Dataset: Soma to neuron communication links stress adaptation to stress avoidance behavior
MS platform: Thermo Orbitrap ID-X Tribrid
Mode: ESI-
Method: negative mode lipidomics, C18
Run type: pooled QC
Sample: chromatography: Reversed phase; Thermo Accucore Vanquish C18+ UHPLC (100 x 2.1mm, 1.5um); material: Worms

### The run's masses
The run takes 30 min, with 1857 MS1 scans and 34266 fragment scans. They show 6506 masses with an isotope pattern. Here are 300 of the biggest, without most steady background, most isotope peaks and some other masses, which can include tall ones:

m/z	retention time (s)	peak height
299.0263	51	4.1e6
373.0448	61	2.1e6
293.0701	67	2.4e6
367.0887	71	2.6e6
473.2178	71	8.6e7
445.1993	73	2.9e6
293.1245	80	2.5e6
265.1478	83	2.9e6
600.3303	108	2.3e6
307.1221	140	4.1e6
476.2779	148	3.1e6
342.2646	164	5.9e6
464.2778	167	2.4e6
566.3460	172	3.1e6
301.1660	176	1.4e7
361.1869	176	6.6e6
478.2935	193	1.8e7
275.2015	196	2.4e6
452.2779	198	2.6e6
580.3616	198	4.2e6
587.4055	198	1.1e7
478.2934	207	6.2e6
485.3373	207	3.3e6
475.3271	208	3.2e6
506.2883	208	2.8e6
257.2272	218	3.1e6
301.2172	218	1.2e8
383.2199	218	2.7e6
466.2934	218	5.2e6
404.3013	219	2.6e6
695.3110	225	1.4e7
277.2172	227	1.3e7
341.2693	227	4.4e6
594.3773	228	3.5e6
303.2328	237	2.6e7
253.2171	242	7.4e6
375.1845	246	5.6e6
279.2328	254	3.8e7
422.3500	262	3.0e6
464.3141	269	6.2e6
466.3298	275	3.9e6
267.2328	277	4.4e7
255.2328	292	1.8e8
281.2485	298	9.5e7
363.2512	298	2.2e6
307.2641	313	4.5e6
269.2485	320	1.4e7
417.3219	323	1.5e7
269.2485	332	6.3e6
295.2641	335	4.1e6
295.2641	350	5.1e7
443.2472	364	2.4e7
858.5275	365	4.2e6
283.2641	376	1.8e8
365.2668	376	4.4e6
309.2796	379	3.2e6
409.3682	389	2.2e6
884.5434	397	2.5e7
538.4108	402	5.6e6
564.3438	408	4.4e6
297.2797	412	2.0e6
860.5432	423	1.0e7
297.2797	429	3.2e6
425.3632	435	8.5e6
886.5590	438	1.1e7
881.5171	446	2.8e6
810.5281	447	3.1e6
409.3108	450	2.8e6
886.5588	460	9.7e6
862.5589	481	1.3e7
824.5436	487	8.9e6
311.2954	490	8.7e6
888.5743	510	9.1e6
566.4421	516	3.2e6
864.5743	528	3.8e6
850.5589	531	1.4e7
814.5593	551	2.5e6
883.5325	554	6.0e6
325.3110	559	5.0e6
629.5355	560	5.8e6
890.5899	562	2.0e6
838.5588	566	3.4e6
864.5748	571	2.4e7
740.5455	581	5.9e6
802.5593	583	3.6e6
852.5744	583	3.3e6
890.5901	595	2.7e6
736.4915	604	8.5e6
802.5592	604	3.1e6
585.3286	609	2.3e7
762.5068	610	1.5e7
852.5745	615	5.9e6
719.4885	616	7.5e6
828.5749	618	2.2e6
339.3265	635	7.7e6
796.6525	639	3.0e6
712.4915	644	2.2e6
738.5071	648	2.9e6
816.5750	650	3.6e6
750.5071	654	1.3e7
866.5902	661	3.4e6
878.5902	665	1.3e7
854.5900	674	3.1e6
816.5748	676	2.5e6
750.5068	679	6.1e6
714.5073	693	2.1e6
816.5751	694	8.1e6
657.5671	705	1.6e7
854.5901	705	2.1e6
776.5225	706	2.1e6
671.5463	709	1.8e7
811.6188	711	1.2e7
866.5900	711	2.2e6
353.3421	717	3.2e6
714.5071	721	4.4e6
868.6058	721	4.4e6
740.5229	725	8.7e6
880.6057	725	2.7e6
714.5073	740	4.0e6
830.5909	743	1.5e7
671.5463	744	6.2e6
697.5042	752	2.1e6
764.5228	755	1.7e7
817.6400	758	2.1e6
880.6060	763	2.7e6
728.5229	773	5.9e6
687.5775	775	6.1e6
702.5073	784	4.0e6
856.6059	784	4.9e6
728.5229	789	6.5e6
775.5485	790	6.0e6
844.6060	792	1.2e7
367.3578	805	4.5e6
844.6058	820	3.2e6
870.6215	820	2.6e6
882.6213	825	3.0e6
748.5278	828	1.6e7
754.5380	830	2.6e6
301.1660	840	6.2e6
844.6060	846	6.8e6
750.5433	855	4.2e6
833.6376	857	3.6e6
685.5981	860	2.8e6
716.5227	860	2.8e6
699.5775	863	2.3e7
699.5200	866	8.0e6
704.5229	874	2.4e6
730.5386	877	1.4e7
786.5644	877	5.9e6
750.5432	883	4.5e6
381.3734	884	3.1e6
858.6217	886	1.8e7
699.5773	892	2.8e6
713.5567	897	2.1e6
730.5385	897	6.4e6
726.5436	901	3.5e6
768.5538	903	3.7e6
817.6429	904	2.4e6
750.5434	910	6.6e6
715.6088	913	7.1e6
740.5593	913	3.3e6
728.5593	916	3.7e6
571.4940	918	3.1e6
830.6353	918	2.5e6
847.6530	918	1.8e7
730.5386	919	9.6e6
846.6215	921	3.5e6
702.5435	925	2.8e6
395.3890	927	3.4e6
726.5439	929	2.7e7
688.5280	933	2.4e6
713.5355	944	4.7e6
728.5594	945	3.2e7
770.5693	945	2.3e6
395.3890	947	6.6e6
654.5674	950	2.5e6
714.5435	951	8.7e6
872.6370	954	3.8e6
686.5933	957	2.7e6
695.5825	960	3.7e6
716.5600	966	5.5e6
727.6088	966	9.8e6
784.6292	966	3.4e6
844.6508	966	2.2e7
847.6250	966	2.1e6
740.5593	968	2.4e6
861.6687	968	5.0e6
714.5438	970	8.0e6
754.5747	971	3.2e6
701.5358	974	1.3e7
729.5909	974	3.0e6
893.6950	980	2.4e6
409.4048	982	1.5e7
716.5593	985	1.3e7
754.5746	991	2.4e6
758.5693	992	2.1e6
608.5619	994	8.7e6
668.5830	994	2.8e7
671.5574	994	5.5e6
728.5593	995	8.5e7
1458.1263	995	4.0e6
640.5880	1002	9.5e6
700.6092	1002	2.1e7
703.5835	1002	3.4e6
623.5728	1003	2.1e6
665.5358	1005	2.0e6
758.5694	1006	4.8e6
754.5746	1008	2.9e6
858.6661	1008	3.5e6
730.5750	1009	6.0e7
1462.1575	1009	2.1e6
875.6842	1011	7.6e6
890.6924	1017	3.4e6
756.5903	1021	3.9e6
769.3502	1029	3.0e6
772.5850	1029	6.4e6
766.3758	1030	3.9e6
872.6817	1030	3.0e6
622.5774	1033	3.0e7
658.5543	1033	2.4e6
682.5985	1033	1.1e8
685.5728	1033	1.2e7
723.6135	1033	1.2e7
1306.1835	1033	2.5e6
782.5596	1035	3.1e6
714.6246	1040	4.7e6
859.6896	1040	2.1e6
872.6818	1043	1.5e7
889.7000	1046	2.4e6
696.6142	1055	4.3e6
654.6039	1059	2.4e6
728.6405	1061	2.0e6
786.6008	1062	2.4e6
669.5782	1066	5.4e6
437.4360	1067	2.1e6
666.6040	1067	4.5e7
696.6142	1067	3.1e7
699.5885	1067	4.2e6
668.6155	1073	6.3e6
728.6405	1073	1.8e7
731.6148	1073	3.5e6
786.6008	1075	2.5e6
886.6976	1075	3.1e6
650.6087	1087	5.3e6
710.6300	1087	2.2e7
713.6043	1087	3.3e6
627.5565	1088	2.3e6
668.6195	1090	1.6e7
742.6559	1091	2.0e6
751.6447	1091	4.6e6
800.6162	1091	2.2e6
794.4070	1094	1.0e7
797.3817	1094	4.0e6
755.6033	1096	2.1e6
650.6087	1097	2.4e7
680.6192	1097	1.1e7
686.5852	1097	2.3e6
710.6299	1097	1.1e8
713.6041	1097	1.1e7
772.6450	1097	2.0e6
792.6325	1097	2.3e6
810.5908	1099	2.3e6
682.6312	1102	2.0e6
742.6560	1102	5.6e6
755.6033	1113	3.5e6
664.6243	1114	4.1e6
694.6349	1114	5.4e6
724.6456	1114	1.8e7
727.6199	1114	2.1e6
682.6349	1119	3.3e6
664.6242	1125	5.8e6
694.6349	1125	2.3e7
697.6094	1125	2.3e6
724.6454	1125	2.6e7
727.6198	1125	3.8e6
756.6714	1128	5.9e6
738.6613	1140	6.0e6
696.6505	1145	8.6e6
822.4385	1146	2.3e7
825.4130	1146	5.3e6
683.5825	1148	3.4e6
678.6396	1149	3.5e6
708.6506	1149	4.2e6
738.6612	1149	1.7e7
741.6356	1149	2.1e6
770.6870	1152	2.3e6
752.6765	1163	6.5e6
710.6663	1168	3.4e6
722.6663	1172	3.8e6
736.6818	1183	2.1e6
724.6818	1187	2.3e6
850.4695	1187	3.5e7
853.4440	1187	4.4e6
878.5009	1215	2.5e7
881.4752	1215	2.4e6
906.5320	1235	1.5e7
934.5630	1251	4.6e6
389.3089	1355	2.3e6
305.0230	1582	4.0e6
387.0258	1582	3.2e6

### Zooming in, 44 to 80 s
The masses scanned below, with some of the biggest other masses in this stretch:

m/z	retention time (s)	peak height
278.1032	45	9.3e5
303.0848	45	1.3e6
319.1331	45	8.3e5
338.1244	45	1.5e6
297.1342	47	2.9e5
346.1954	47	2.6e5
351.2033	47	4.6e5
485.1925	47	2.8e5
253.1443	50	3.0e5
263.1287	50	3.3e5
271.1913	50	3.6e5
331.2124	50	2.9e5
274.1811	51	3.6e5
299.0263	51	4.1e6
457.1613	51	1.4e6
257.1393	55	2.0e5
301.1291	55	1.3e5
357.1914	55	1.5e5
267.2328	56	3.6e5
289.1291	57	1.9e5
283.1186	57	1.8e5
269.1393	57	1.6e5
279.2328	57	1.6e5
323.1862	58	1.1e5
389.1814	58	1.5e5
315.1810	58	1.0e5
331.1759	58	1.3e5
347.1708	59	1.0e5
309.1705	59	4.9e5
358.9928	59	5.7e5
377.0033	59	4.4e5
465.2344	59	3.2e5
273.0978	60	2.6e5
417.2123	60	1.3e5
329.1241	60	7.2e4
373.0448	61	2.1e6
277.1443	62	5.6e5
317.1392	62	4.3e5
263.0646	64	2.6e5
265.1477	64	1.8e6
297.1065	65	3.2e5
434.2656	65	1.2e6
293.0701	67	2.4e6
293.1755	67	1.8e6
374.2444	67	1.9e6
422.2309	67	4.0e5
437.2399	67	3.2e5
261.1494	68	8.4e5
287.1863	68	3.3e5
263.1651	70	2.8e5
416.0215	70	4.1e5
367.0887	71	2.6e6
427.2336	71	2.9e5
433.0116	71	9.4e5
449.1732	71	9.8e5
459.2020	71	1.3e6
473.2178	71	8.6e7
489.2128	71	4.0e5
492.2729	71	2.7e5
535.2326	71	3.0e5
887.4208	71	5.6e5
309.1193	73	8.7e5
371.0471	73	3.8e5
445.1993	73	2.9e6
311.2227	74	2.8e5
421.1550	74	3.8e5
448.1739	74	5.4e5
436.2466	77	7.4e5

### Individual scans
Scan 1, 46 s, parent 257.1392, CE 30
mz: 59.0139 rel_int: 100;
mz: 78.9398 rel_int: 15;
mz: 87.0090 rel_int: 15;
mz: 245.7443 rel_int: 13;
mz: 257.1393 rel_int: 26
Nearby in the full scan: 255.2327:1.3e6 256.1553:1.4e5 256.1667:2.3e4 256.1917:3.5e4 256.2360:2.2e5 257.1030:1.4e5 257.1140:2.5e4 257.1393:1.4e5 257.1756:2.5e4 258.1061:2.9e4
The ion is C13H21O5-.
Fragment ions: 257.1393 precursor | 87.0090 C3H3O3- | 59.0139 C2H3O2-

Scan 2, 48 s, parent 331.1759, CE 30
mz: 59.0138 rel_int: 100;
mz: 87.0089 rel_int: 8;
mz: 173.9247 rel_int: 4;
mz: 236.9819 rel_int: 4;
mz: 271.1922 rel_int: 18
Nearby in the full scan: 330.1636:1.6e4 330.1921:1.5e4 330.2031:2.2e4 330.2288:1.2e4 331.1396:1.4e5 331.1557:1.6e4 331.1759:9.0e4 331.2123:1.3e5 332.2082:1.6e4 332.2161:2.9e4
The ion is C16H27O7-.
Fragment ions: 87.0089 C3H3O3- | 59.0138 C2H3O2-

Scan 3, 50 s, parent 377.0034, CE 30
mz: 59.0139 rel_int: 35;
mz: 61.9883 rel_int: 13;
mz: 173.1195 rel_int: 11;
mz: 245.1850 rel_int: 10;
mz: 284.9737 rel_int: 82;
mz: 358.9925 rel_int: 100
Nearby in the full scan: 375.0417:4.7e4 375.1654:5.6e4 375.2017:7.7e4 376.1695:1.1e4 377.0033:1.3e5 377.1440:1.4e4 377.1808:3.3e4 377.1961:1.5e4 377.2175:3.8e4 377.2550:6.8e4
Mass differences fit H2O to 358.9925. Formula: undetermined. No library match. The spectrum may be mixed.

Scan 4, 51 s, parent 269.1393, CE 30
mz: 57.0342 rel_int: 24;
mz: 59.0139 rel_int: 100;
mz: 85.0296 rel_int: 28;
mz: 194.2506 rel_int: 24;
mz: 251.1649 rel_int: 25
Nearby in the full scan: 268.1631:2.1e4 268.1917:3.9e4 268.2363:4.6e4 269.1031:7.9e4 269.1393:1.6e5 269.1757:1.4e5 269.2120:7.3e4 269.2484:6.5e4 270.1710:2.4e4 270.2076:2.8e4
The ion is C14H21O5-.
Fragment ions: 85.0296 C4H5O2- | 59.0139 C2H3O2- | 57.0342 C3H5O-

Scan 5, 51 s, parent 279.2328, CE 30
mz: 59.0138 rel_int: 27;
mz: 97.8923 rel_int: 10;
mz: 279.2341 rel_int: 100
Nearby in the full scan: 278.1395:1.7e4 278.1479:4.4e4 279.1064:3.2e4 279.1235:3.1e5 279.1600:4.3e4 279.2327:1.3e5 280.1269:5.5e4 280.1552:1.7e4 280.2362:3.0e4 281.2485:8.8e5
Ion formula probably C18H31O2-. A better scan would help confirm this. The spectrum may be mixed.
Fragment ions: 279.2341 precursor | 59.0138 C2H3O2-

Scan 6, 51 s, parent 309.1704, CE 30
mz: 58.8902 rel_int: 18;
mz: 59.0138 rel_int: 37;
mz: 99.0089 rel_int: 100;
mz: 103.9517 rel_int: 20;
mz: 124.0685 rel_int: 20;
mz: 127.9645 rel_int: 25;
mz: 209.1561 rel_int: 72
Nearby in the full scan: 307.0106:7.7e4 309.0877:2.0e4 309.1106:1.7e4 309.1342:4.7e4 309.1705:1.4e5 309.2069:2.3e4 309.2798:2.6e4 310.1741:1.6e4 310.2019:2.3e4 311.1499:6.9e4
Ion formula probably C17H25O5-. A better scan would help confirm this.

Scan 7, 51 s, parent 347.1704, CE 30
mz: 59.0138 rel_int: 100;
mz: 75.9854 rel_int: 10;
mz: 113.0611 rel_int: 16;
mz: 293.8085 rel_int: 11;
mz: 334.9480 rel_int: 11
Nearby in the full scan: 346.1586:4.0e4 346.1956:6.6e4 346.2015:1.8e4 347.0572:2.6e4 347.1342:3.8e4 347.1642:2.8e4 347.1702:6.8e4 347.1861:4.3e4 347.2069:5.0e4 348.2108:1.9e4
The ion is C16H27O8-.
Fragment ions: 113.0611 C6H9O2- | 59.0138 C2H3O2-

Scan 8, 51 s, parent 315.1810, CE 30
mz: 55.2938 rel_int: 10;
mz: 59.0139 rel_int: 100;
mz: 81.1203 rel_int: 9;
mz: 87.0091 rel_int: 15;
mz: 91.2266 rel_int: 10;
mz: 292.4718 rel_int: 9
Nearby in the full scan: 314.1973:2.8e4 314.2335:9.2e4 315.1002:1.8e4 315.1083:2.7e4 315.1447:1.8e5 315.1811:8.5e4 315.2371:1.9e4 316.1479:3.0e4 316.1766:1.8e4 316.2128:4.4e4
The ion is C16H27O6-. The spectrum may be mixed.
Fragment ions: 87.0091 C3H3O3- | 59.0139 C2H3O2-

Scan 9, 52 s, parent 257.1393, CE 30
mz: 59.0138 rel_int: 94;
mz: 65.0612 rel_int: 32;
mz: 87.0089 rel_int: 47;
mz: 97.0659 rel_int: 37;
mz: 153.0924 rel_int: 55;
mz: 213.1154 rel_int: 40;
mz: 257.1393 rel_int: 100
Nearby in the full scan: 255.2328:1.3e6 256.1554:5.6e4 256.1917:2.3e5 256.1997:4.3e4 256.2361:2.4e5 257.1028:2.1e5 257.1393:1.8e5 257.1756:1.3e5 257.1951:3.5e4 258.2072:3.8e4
The ion is C13H21O5-.
Fragment ions: 257.1393 precursor | 153.0924 C9H13O2- | 97.0659 C6H9O- | 87.0089 C3H3O3- | 59.0138 C2H3O2-

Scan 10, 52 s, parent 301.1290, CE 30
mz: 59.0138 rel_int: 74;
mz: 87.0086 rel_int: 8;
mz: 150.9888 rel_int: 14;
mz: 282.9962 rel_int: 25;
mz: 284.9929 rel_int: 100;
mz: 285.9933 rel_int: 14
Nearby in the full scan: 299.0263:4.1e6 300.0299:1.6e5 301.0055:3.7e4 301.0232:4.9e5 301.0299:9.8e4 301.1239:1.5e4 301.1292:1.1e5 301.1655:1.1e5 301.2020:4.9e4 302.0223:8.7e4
Ion formula probably C14H21O7-. A better scan would help confirm this. The spectrum may be mixed.

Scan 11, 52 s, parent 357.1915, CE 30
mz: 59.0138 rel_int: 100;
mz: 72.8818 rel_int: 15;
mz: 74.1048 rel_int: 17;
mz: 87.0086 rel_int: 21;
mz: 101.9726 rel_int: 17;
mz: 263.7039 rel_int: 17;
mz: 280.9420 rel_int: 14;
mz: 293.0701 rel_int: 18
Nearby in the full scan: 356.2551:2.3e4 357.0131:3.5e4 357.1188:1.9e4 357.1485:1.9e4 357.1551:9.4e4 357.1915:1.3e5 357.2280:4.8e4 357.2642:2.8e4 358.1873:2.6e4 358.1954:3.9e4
Ion formula probably C18H29O7-. The spectrum may be mixed.
Fragment ions: 87.0086 C3H3O3- | 59.0138 C2H3O2-

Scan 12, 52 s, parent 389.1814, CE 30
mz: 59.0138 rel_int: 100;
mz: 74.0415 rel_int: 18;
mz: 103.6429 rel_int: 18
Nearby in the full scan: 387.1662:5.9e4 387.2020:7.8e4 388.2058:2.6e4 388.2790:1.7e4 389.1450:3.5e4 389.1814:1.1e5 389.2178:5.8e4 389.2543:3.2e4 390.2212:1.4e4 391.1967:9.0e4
Ion formula probably C18H29O9-. The spectrum may be mixed.
Fragment ions: 59.0138 C2H3O2-

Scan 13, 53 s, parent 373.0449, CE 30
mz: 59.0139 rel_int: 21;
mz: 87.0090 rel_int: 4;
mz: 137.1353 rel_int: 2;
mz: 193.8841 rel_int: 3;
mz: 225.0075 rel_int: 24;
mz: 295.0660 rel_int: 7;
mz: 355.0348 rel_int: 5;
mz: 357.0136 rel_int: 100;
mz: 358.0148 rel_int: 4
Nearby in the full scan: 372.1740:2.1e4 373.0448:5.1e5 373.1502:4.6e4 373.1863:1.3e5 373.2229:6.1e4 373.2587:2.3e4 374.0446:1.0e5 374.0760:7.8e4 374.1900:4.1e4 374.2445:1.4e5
Formula candidates: C12H13N4O8S-, score 0.30. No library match.

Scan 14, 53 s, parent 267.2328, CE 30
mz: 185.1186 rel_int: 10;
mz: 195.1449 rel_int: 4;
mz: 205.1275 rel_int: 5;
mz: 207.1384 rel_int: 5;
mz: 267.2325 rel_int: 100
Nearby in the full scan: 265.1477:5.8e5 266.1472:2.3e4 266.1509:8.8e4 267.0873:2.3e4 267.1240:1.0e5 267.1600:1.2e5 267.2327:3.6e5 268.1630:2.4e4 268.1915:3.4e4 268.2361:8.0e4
Ion formula probably C17H31O2-. A better scan would help confirm this.

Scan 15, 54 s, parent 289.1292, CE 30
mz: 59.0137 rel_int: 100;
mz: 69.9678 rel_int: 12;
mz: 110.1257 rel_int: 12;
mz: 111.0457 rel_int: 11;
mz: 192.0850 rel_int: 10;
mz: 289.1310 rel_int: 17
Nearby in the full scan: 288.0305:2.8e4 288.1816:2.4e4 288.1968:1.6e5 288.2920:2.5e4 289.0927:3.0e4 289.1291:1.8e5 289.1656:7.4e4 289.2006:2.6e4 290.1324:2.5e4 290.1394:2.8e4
Ion formula probably C13H21O7-.
Fragment ions: 289.1310 precursor | 111.0457 C6H7O2- | 59.0137 C2H3O2-

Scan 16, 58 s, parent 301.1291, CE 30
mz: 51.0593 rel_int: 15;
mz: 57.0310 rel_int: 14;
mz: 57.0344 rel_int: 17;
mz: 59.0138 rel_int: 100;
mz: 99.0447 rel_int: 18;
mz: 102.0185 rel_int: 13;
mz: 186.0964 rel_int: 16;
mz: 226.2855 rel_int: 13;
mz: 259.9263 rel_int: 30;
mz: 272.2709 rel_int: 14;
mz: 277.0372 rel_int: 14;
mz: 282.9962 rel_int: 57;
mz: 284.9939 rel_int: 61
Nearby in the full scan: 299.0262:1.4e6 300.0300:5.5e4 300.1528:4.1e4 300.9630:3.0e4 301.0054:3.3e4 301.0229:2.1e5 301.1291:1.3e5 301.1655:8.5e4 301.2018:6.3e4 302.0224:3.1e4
Ion formula probably C14H21O7-. A better scan would help confirm this. The spectrum may be mixed.

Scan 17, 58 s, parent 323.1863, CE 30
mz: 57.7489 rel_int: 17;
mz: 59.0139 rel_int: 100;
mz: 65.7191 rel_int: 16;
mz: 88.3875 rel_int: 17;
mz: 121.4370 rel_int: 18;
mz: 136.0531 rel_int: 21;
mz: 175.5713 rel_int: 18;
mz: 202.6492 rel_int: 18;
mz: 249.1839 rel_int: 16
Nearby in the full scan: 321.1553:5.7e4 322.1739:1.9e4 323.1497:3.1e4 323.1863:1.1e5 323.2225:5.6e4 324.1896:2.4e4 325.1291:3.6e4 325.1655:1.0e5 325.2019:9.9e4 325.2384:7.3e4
Ion formula probably C18H27O5-.
Fragment ions: 136.0531 C8H8O2-• | 59.0139 C2H3O2-

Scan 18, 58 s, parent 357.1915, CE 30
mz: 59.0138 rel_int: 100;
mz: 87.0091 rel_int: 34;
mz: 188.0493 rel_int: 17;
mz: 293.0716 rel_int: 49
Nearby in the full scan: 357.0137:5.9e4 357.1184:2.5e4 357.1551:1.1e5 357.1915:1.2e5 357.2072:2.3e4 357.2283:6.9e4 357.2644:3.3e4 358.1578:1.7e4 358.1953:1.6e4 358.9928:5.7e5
Ion formula probably C18H29O7-. The spectrum may be mixed.
Fragment ions: 87.0091 C3H3O3- | 59.0138 C2H3O2-

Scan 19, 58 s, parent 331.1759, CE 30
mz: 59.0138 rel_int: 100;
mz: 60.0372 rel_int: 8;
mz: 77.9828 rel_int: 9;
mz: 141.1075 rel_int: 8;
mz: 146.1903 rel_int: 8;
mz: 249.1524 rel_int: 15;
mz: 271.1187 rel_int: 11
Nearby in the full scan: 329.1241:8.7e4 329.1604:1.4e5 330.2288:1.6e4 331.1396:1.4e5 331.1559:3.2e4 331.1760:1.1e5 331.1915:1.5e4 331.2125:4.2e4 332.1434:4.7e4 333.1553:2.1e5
The ion is C16H27O7-. A better scan would help confirm this. The spectrum may be mixed.
Fragment ions: 271.1187 C13H19O6- loss of C3H8O | 59.0138 C2H3O2-

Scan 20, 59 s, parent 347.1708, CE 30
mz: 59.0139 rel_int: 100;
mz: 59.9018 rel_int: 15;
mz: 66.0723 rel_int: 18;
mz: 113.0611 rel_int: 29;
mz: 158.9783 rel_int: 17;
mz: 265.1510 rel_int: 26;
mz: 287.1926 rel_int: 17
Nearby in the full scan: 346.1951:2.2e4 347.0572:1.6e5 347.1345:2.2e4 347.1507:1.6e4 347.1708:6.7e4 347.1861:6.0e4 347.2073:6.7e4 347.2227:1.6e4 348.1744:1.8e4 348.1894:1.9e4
Ion formula probably C16H27O8-. The spectrum may be mixed.
Fragment ions: 113.0611 C6H9O2- | 59.0139 C2H3O2-

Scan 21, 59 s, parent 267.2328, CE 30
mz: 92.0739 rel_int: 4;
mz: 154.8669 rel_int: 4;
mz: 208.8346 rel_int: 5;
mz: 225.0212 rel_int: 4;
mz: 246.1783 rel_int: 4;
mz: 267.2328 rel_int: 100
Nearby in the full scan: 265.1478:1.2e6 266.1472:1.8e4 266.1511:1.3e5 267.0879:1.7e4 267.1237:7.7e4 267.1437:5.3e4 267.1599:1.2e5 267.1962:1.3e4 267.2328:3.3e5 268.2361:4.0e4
Ion formula probably C17H31O2-. A better scan would help confirm this.

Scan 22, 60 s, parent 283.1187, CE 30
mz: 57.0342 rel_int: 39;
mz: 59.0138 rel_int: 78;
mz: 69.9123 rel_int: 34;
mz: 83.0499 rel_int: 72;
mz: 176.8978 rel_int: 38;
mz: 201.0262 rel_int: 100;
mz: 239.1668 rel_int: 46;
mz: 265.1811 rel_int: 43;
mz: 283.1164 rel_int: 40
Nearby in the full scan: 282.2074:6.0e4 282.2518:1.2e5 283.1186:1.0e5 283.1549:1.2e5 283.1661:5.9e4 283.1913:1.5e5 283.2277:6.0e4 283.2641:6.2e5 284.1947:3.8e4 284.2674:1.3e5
Ion formula probably C14H19O6-. Another ion of the same compound would help confirm this. The spectrum may be mixed.

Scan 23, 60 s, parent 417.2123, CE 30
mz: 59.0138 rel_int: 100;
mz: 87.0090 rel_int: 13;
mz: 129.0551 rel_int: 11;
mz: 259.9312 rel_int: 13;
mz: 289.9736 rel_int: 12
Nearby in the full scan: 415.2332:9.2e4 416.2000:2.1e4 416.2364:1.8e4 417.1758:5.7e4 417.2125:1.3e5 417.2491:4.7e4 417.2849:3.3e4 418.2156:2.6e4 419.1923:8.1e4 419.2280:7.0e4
Ion formula probably C20H33O9-. The spectrum may be mixed.
Fragment ions: 129.0551 C6H9O3- | 87.0090 C3H3O3- | 59.0138 C2H3O2-

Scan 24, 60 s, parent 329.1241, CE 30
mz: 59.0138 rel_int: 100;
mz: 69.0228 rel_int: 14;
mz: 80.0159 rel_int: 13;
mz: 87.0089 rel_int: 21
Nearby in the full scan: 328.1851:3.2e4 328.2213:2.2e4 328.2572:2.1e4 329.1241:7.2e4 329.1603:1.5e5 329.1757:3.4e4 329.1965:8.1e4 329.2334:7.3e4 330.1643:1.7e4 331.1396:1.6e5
The ion is C15H21O8-. A better scan would help confirm this. The spectrum may be mixed.
Fragment ions: 87.0089 C3H3O3- | 59.0138 C2H3O2-

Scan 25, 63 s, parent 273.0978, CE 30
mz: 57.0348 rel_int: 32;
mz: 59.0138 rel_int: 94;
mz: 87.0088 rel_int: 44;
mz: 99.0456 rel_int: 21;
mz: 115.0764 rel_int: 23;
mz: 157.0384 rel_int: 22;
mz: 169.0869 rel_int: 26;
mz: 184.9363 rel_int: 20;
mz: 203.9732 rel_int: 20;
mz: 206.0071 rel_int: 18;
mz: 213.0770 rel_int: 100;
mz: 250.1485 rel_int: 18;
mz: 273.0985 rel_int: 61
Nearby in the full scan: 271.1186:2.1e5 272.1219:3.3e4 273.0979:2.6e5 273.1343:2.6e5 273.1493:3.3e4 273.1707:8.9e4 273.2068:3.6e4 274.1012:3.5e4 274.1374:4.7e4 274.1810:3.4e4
The ion is C12H17O7-.
Fragment ions: 273.0985 precursor | 213.0770 C10H13O5- loss of C2H4O2 | 169.0869 C9H13O3- | 115.0764 C6H11O2- | 99.0456 C5H7O2- | 87.0088 C3H3O3- | 59.0138 C2H3O2- | 57.0348 C3H5O-

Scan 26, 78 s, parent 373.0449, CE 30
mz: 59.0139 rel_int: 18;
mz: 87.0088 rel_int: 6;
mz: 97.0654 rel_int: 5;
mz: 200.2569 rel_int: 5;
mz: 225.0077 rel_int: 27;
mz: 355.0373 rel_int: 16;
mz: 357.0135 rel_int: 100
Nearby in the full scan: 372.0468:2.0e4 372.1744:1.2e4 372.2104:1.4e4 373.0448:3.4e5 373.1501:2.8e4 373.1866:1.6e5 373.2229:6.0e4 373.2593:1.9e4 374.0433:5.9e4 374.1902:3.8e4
Formula candidates: C12H13N4O8S-, score 0.20. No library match.

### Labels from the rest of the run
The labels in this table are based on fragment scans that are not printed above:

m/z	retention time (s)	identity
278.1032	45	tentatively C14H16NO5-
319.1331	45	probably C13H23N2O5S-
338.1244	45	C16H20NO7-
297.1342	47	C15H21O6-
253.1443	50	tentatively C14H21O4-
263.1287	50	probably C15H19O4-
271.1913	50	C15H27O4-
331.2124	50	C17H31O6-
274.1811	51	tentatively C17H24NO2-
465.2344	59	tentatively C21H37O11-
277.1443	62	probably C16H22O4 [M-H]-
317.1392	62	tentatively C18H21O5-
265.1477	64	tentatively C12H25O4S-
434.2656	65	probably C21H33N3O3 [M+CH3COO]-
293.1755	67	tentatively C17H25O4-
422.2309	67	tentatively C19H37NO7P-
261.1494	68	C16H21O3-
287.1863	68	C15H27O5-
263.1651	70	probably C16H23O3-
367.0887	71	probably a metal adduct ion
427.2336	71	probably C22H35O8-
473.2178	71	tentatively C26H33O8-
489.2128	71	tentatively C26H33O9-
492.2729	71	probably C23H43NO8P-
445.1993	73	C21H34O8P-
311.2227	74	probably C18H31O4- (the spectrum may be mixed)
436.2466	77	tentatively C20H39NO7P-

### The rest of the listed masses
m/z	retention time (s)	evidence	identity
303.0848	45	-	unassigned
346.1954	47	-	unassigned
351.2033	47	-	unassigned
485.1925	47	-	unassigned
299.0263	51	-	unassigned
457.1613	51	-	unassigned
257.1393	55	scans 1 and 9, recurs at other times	C13H21O5- (perhaps background, or a peak's tail)
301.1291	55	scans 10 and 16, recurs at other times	tentatively C14H21O7- (the spectrum may be mixed) (perhaps background, or a peak's tail)
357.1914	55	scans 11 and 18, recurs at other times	tentatively C18H29O7- (the spectrum may be mixed) (perhaps background, or a peak's tail)
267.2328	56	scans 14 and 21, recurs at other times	tentatively C17H31O2- (perhaps background, or a peak's tail)
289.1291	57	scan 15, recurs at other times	tentatively C13H21O7- (perhaps background, or a peak's tail)
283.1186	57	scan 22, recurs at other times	tentatively C14H19O6- (the spectrum may be mixed) (perhaps background, or a peak's tail)
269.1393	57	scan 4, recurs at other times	C14H21O5- (perhaps background, or a peak's tail)
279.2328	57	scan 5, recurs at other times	tentatively C18H31O2- (the spectrum may be mixed) (perhaps background, or a peak's tail)
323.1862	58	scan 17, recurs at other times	tentatively C18H27O5- (perhaps background, or a peak's tail)
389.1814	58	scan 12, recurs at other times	tentatively C18H29O9- (the spectrum may be mixed) (perhaps background, or a peak's tail)
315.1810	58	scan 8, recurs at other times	C16H27O6- (the spectrum may be mixed) (perhaps background, or a peak's tail)
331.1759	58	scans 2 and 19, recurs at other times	C16H27O7- (perhaps background, or a peak's tail)
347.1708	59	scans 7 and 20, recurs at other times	C16H27O8- (perhaps background, or a peak's tail)
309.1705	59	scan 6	tentatively C17H25O5-
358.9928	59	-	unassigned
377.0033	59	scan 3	unassigned
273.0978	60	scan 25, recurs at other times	C12H17O7- (perhaps background, or a peak's tail)
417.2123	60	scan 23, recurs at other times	tentatively C20H33O9- (the spectrum may be mixed) (perhaps background, or a peak's tail)
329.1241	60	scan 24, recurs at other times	probably C15H21O8- (the spectrum may be mixed) (perhaps background, or a peak's tail)
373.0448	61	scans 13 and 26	unassigned
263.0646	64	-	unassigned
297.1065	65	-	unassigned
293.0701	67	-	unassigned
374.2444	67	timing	probably [M-H]- of the molecule that gives 434.2656 (C21H33N3O3)
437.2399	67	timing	probably [M+NO3]- of the molecule that gives 434.2656 (C21H33N3O3)
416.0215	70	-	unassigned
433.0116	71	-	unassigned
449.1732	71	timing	probably [M+Cl]- of the molecule that gives 473.2178 (tentatively C24H30O6)
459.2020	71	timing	probably [M+HCOO]- of the molecule that gives 473.2178 (tentatively C24H30O6)
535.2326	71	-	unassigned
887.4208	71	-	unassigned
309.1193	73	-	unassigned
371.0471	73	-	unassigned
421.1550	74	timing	probably [M+Cl]- of the molecule that gives 445.1993 (C19H31O6P)
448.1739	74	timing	probably [M+NO3]- of the molecule that gives 445.1993 (C19H31O6P)

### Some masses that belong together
- At 65 s, 3 masses probably come from one molecule, C21H33N3O3: 434.2656 [M+CH3COO]-, 374.2444 [M-H]- and 437.2399 [M+NO3]-.
- At 71 s, 3 masses probably come from one molecule, C24H30O6: 473.2178 [M+CH3COO]-, 459.2020 [M+HCOO]- and 449.1732 [M+Cl]-.
- At 73 s, 3 masses probably come from one molecule, C19H31O6P: 445.1993 [M+CH3COO]-, 421.1550 [M+Cl]- and 448.1739 [M+NO3]-.